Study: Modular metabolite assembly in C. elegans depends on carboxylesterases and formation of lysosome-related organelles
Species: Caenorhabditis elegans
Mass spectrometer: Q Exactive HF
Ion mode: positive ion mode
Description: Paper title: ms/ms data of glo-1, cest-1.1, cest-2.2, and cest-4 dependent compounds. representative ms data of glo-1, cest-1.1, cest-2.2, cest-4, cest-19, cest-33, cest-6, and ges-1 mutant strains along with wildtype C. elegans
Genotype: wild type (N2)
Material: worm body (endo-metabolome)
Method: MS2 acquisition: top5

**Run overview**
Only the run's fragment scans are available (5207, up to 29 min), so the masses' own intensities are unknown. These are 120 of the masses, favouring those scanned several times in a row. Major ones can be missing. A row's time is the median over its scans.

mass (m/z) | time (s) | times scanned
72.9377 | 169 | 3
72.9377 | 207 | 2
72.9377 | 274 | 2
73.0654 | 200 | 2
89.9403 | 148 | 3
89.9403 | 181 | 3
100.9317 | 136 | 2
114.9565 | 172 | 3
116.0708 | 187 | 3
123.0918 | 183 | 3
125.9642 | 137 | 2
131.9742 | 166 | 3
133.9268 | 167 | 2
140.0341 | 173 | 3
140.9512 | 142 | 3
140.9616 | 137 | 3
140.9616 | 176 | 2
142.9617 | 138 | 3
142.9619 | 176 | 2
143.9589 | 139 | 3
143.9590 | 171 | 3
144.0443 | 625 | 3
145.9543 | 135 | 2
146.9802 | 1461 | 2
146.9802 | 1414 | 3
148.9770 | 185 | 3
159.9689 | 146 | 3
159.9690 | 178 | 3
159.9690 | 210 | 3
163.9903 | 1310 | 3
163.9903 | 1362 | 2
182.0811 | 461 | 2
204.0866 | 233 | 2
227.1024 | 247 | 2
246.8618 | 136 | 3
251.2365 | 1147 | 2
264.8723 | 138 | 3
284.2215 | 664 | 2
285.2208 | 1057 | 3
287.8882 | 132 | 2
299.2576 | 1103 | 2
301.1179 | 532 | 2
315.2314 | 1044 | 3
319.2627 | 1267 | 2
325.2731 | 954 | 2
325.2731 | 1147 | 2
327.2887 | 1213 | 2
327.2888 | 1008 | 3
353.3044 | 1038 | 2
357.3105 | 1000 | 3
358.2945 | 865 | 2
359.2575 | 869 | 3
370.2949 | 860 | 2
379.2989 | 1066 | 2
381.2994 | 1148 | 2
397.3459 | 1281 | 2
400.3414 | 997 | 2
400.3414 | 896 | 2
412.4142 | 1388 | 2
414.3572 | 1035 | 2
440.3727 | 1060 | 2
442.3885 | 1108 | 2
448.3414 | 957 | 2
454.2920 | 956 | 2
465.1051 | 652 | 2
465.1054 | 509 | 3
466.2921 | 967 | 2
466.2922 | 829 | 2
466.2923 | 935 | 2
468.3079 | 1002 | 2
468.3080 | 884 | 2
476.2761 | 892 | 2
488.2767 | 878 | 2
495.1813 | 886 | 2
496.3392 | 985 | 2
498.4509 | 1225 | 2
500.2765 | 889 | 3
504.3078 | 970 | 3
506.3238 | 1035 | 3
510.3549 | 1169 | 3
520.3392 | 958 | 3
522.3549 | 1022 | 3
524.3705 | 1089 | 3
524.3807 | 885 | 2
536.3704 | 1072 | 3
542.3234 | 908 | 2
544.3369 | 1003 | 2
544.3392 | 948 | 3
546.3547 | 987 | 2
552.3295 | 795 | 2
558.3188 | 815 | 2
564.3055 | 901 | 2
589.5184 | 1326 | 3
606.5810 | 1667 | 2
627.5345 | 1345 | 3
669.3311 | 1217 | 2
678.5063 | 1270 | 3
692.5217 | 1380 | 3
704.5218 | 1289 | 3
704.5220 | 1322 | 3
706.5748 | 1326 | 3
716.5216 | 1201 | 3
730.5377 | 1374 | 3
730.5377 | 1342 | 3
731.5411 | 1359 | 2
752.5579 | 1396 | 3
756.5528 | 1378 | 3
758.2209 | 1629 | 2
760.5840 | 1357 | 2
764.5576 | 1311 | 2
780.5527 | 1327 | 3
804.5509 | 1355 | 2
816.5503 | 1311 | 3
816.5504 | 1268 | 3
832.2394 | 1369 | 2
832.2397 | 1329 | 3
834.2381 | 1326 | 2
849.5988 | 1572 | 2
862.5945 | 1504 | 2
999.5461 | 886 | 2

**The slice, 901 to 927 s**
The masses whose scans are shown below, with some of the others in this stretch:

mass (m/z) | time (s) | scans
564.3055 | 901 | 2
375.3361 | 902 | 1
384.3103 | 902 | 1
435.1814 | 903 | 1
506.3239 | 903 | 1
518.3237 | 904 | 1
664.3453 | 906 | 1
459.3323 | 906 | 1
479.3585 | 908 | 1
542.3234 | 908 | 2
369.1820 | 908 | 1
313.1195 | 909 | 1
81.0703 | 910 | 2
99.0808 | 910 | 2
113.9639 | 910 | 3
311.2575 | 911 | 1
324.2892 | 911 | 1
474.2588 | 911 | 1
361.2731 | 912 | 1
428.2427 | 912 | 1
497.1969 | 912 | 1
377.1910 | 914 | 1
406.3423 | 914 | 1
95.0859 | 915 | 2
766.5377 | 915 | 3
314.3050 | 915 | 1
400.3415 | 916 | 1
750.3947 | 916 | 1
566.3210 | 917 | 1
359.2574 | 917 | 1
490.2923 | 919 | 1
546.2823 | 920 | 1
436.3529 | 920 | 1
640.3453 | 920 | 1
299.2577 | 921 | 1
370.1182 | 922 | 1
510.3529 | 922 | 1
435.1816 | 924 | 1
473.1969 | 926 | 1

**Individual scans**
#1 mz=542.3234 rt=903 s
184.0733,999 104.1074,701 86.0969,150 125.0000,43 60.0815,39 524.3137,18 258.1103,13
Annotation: LPC 20:5, C28H48NO7P, [M+H]+; lysophosphatidylcholine by its class-specific fragments.
Peaks:
  86.0969 C5H12N+
  104.1074 C5H14NO+
  125.0000 C2H6O4P+
  184.0733 C5H15NO4P+

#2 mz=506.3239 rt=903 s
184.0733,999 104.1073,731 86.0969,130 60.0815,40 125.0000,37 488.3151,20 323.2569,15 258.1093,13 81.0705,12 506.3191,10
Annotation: Lipid: LPC 17:2 (C25H48NO7P, [M+H]+).
Peaks:
  86.0969 C5H12N+
  104.1073 C5H14NO+
  184.0733 C5H15NO4P+

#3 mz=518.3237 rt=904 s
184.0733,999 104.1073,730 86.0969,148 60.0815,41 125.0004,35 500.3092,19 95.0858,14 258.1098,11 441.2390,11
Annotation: Lipid: LPC 18:3 (C26H48NO7P, [M+H]+).
Peaks:
  60.0815 C3H10N+
  86.0969 C5H12N+
  104.1073 C5H14NO+
  184.0733 C5H15NO4P+

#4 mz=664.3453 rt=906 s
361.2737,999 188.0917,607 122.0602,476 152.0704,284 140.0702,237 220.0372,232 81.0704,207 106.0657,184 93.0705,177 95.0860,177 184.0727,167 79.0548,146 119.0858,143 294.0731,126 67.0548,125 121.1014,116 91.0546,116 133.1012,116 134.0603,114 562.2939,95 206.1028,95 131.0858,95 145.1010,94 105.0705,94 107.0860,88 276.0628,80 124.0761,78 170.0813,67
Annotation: Ion C31H55NO12P+, likely [M+H]+ of C31H54NO12P; structure open.
Chance of each structure for C31H54NO12P [M+H]+:
  CCCCCC=CCC=CCC=CCC=CCCCC(=O)OC(CO)COP(=O)(O)OCCNCC1(O)OCC(O)C(O)C1O (in silico) (0.14)
  CCCCCC=CCC=CCC=CCC=CCCCC(=O)OCC(O)COP(=O)(O)OCCNCC1(O)OCC(O)C(O)C1O (in silico) (0.08)
  something else (0.78)
Peaks:
  67.0548 C5H7+
  79.0548 C6H7+
  81.0704 C6H9+
  91.0546 C7H7+
  93.0705 C7H9+
  95.0860 C7H11+
  105.0705 C8H9+
  106.0657 C7H8N+
  107.0860 C8H11+
  119.0858 C9H11+
  121.1014 C9H13+
  122.0602 C7H8NO+
  124.0761 C7H10NO+
  131.0858 C10H11+
  133.1012 C10H13+
  134.0603 C8H8NO+
  140.0702 C7H10NO2+
  145.1010 C11H13+
  152.0704 C8H10NO2+
  170.0813 C8H12NO3+
  188.0917 C8H14NO4+
  206.1028 C8H16NO5+
  220.0372 C7H11NO5P+
  361.2737 C23H37O3+
  562.2939 C30H45NO7P+

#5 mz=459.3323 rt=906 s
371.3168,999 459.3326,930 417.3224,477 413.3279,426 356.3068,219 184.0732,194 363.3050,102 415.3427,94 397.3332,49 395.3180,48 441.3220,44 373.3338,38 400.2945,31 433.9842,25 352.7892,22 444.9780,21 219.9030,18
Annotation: Mass differences fit CH2O2 to 413.3279. Ranked ion formulas (unconfirmed): C25H47O7+, score 0.66; C26H43N4O3+, score 0.34. The first would be C25H46O7 as [M+H]+. If C25H47O7+: fragment formulas: 441.3220 C25H45O6+, 417.3224 C23H45O6+, 415.3427 C24H47O5+, 413.3279 C24H45O5+, 397.3332 C24H45O4+, 395.3180 C24H43O4+, 371.3168 C22H43O4+.

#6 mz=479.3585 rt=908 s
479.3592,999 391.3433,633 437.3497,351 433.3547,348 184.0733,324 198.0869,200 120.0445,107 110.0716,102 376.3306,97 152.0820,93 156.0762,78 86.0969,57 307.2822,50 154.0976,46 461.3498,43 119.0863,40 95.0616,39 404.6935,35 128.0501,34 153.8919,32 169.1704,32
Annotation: Mass differences fit C2H2O to 437.3497, CH2O2 to 433.3547. Ranked ion formulas (unconfirmed): C26H47N4O4+, score 0.53. The first would be C26H46N4O4 as [M+H]+. If C26H47N4O4+: assigned ions: 461.3498 C26H45N4O3+, 437.3497 C24H45N4O3+, 433.3547 C25H45N4O2+, 391.3433 C23H43N4O+, 169.1704 C10H21N2+, 154.0976 C7H12N3O+, 152.0820 C7H10N3O+, 128.0501 C9H6N+, 120.0445 C7H6NO+, 119.0863 C9H11+, 110.0716 C5H8N3+, 95.0616 C5H7N2+, 86.0969 C5H12N+.

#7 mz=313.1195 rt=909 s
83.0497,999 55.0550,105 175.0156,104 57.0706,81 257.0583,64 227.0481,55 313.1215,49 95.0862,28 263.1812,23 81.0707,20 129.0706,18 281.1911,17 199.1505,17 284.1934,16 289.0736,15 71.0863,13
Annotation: Ranked ion formulas (unconfirmed): C15H22O5P+, score 0.63; C20H18NaO2+, score 0.17. The first would be C15H21O5P as [M+H]+. If C15H22O5P+: peaks explained: 257.0583 C11H14O5P+, 227.0481 C10H12O4P+, 175.0156 C6H8O4P+, 83.0497 C5H7O+, 57.0706 C4H9+, 55.0550 C4H7+.

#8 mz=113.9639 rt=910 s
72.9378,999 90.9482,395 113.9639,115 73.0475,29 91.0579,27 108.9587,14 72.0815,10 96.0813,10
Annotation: Probably not a sample metabolite as such: iron adduct ion, FeC2H4NO+.

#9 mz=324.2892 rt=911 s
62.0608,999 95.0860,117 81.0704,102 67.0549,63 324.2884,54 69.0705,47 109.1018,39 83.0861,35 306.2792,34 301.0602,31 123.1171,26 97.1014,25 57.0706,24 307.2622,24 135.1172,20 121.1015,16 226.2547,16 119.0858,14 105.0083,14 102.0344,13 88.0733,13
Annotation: Lipid NAE 18:2 (C20H37NO2, [M+H]+); chains and positions are not fixed.
Peaks:
  62.0608 C2H8NO+
  67.0549 C5H7+
  69.0705 C5H9+
  81.0704 C6H9+
  95.0860 C7H11+
  324.2884 C20H38NO2+ (precursor)

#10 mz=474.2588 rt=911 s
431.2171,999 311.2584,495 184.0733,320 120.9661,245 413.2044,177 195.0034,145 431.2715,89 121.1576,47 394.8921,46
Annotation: A weak lead: LPE 16:1, C21H42NO7P, [M+Na]+.
Peaks:
  195.0034 C3H9NaO6P+
  311.2584 C19H35O3+
  431.2171 C19H37NaO7P+ (C2H5N lost)

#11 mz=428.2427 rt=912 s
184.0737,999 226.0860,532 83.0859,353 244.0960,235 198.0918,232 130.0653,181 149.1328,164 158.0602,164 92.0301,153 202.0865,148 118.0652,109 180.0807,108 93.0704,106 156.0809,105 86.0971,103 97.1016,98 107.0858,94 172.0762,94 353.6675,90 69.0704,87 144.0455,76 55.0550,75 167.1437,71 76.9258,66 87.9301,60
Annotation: Small ions: 167.1437 C11H19O+, 158.0602 C10H8NO+, 156.0809 C11H10N+, 149.1328 C11H17+, 130.0653 C9H8N+, 118.0652 C8H8N+, 107.0858 C8H11+, 97.1016 C7H13+, 93.0704 C7H9+, 86.0971 C5H12N+, 83.0859 C6H11+, 69.0704 C5H9+, 55.0550 C4H7+. Commonly read as 130.0653 (indole methylene), though other structures fit.

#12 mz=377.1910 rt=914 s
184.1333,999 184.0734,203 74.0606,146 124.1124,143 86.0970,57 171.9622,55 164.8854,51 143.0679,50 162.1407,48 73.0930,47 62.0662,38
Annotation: Small ions: 124.1124 C8H14N+, 86.0970 C5H12N+, 74.0606 C3H8NO+. Ranked ion formulas (unconfirmed): C16H29N2O8+, score 0.42.

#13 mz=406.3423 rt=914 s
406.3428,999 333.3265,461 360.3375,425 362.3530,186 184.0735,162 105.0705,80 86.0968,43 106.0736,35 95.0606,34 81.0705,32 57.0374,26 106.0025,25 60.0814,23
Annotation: Ion C24H44N3O2+; neutral C24H43N3O2, RDBE 5; structure open.
Peaks:
  60.0814 C3H10N+
  81.0705 C6H9+
  86.0968 C5H12N+
  95.0606 C5H7N2+
  105.0705 C8H9+
  333.3265 C22H41N2+ (C2H3NO2 lost)
  360.3375 C23H42N3+ (CH2O2 lost)
  362.3530 C23H44N3+ (CO2 lost)
  406.3428 C24H44N3O2+ (precursor)

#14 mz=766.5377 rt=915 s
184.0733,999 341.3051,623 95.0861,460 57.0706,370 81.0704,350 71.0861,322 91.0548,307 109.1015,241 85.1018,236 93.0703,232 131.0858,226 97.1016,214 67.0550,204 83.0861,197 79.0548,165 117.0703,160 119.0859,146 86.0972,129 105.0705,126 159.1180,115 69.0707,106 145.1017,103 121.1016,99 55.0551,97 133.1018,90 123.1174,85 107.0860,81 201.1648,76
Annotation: The ion is C43H77NO8P+. Class: Glycerophospholipids.
Peaks:
  55.0551 C4H7+
  57.0706 C4H9+
  67.0550 C5H7+
  69.0707 C5H9+
  71.0861 C5H11+
  79.0548 C6H7+
  81.0704 C6H9+
  83.0861 C6H11+
  85.1018 C6H13+
  86.0972 C5H12N+
  91.0548 C7H7+
  93.0703 C7H9+
  95.0861 C7H11+
  97.1016 C7H13+
  105.0705 C8H9+
  107.0860 C8H11+
  109.1015 C8H13+
  117.0703 C9H9+
  119.0859 C9H11+
  121.1016 C9H13+
  123.1174 C9H15+
  131.0858 C10H11+
  133.1018 C10H13+
  145.1017 C11H13+
  159.1180 C12H15+
  184.0733 C5H15NO4P+
  201.1648 C15H21+
  341.3051 C21H41O3+

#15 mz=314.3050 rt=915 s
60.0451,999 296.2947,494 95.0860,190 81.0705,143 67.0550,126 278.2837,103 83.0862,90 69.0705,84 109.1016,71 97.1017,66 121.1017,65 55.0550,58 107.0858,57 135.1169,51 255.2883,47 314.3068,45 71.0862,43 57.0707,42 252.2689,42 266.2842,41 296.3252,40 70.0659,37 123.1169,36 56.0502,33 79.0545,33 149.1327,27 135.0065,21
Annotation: Ion C19H40NO2+, likely [M+H]+ of C19H39NO2; structure open. Class: Organooxygen compounds.
Peaks:
  55.0550 C4H7+
  57.0707 C4H9+
  60.0451 C2H6NO+
  67.0550 C5H7+
  69.0705 C5H9+
  71.0862 C5H11+
  81.0705 C6H9+
  83.0862 C6H11+
  95.0860 C7H11+
  97.1017 C7H13+
  107.0858 C8H11+
  109.1016 C8H13+
  121.1017 C9H13+
  135.1169 C10H15+
  252.2689 C17H34N+ (C2H6O2 lost)
  266.2842 C18H36N+ (CH4O2 lost)
  314.3068 C19H40NO2+ (precursor)

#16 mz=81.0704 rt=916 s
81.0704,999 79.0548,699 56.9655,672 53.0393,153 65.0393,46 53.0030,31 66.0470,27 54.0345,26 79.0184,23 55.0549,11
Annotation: Mass differences fit C2H4 to 53.0393. Small ions: 79.0548 C6H7+, 65.0393 C5H5+.

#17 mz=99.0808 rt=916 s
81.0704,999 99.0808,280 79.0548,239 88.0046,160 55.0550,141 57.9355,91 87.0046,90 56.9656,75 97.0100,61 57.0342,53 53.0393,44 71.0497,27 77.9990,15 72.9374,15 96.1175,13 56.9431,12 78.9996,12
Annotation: Ion C6H11O+, likely [M+H]+ of C6H10O; structure open.
Chance of each structure for C6H10O [M+H]+:
  Cyclohexanone, O=C1CCCCC1 (0.10)
  something else (0.90)
Peaks:
  53.0393 C4H5+ (C2H6O lost)
  55.0550 C4H7+ (C2H4O lost)
  57.0342 C3H5O+ (C3H6 lost)
  81.0704 C6H9+ (H2O lost)
  99.0808 C6H11O+ (precursor)

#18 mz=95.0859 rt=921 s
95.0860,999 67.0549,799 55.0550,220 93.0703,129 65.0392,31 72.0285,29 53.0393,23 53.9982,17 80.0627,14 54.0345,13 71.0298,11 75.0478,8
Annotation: The ion is C7H11+.
Chance of each structure for C7H12O [M+H-H2O]+:
  2E,4Z-Heptadien-1-ol, CCC=CC=CCO (0.13)
  something else (0.87)
Peaks:
  55.0550 C4H7+ (C3H4 lost)
  67.0549 C5H7+ (C2H4 lost)
  95.0860 C7H11+ (precursor)

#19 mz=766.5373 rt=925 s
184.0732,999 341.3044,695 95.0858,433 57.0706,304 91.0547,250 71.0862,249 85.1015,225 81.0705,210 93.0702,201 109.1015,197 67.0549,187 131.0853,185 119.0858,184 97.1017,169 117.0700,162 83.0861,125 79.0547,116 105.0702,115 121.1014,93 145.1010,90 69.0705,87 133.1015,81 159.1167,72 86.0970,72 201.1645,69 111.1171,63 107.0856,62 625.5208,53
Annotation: The ion is C43H77NO8P+.
Peaks:
  57.0706 C4H9+
  67.0549 C5H7+
  69.0705 C5H9+
  71.0862 C5H11+
  79.0547 C6H7+
  81.0705 C6H9+
  83.0861 C6H11+
  85.1015 C6H13+
  86.0970 C5H12N+
  91.0547 C7H7+
  93.0702 C7H9+
  95.0858 C7H11+
  97.1017 C7H13+
  105.0702 C8H9+
  107.0856 C8H11+
  109.1015 C8H13+
  111.1171 C8H15+
  117.0700 C9H9+
  119.0858 C9H11+
  121.1014 C9H13+
  131.0853 C10H11+
  133.1015 C10H13+
  145.1010 C11H13+
  159.1167 C12H15+
  184.0732 C5H15NO4P+
  201.1645 C15H21+
  625.5208 C41H69O4+

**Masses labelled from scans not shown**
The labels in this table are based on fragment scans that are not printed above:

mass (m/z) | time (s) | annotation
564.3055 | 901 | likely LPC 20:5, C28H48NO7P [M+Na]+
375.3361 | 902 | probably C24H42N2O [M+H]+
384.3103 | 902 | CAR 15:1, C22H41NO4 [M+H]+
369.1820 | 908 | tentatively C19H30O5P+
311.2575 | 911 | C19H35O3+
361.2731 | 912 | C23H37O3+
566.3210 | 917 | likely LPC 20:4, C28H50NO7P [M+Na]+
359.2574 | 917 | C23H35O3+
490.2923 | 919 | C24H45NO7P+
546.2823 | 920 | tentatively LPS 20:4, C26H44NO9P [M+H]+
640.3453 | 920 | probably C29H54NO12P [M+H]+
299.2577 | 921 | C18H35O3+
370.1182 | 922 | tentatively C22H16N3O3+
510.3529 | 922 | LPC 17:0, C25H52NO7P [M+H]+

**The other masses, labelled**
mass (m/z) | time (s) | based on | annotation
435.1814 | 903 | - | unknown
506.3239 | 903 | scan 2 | LPC 17:2, C25H48NO7P [M+H]+
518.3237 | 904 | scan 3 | LPC 18:3, C26H48NO7P [M+H]+
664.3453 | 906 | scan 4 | probably C31H54NO12P [M+H]+
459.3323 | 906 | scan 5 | unknown
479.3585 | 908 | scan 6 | unknown
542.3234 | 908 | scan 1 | LPC 20:5, C28H48NO7P [M+H]+
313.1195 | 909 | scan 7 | unknown
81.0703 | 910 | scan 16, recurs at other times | unknown (perhaps background, or a peak's tail)
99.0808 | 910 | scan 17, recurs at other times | probably C6H10O [M+H]+ (perhaps background, or a peak's tail)
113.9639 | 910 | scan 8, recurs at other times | probably an iron adduct ion (perhaps background, or a peak's tail)
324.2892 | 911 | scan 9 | NAE 18:2, C20H37NO2 [M+H]+
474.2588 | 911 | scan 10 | tentatively LPE 16:1, C21H42NO7P [M+Na]+
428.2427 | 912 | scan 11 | unknown
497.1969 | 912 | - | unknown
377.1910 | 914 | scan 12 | unknown
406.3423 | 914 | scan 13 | C24H44N3O2+
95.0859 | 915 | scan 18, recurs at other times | C7H11+ (perhaps background, or a peak's tail)
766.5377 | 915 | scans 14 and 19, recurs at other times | C43H77NO8P+ (perhaps background, or a peak's tail)
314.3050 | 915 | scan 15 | probably C19H39NO2 [M+H]+
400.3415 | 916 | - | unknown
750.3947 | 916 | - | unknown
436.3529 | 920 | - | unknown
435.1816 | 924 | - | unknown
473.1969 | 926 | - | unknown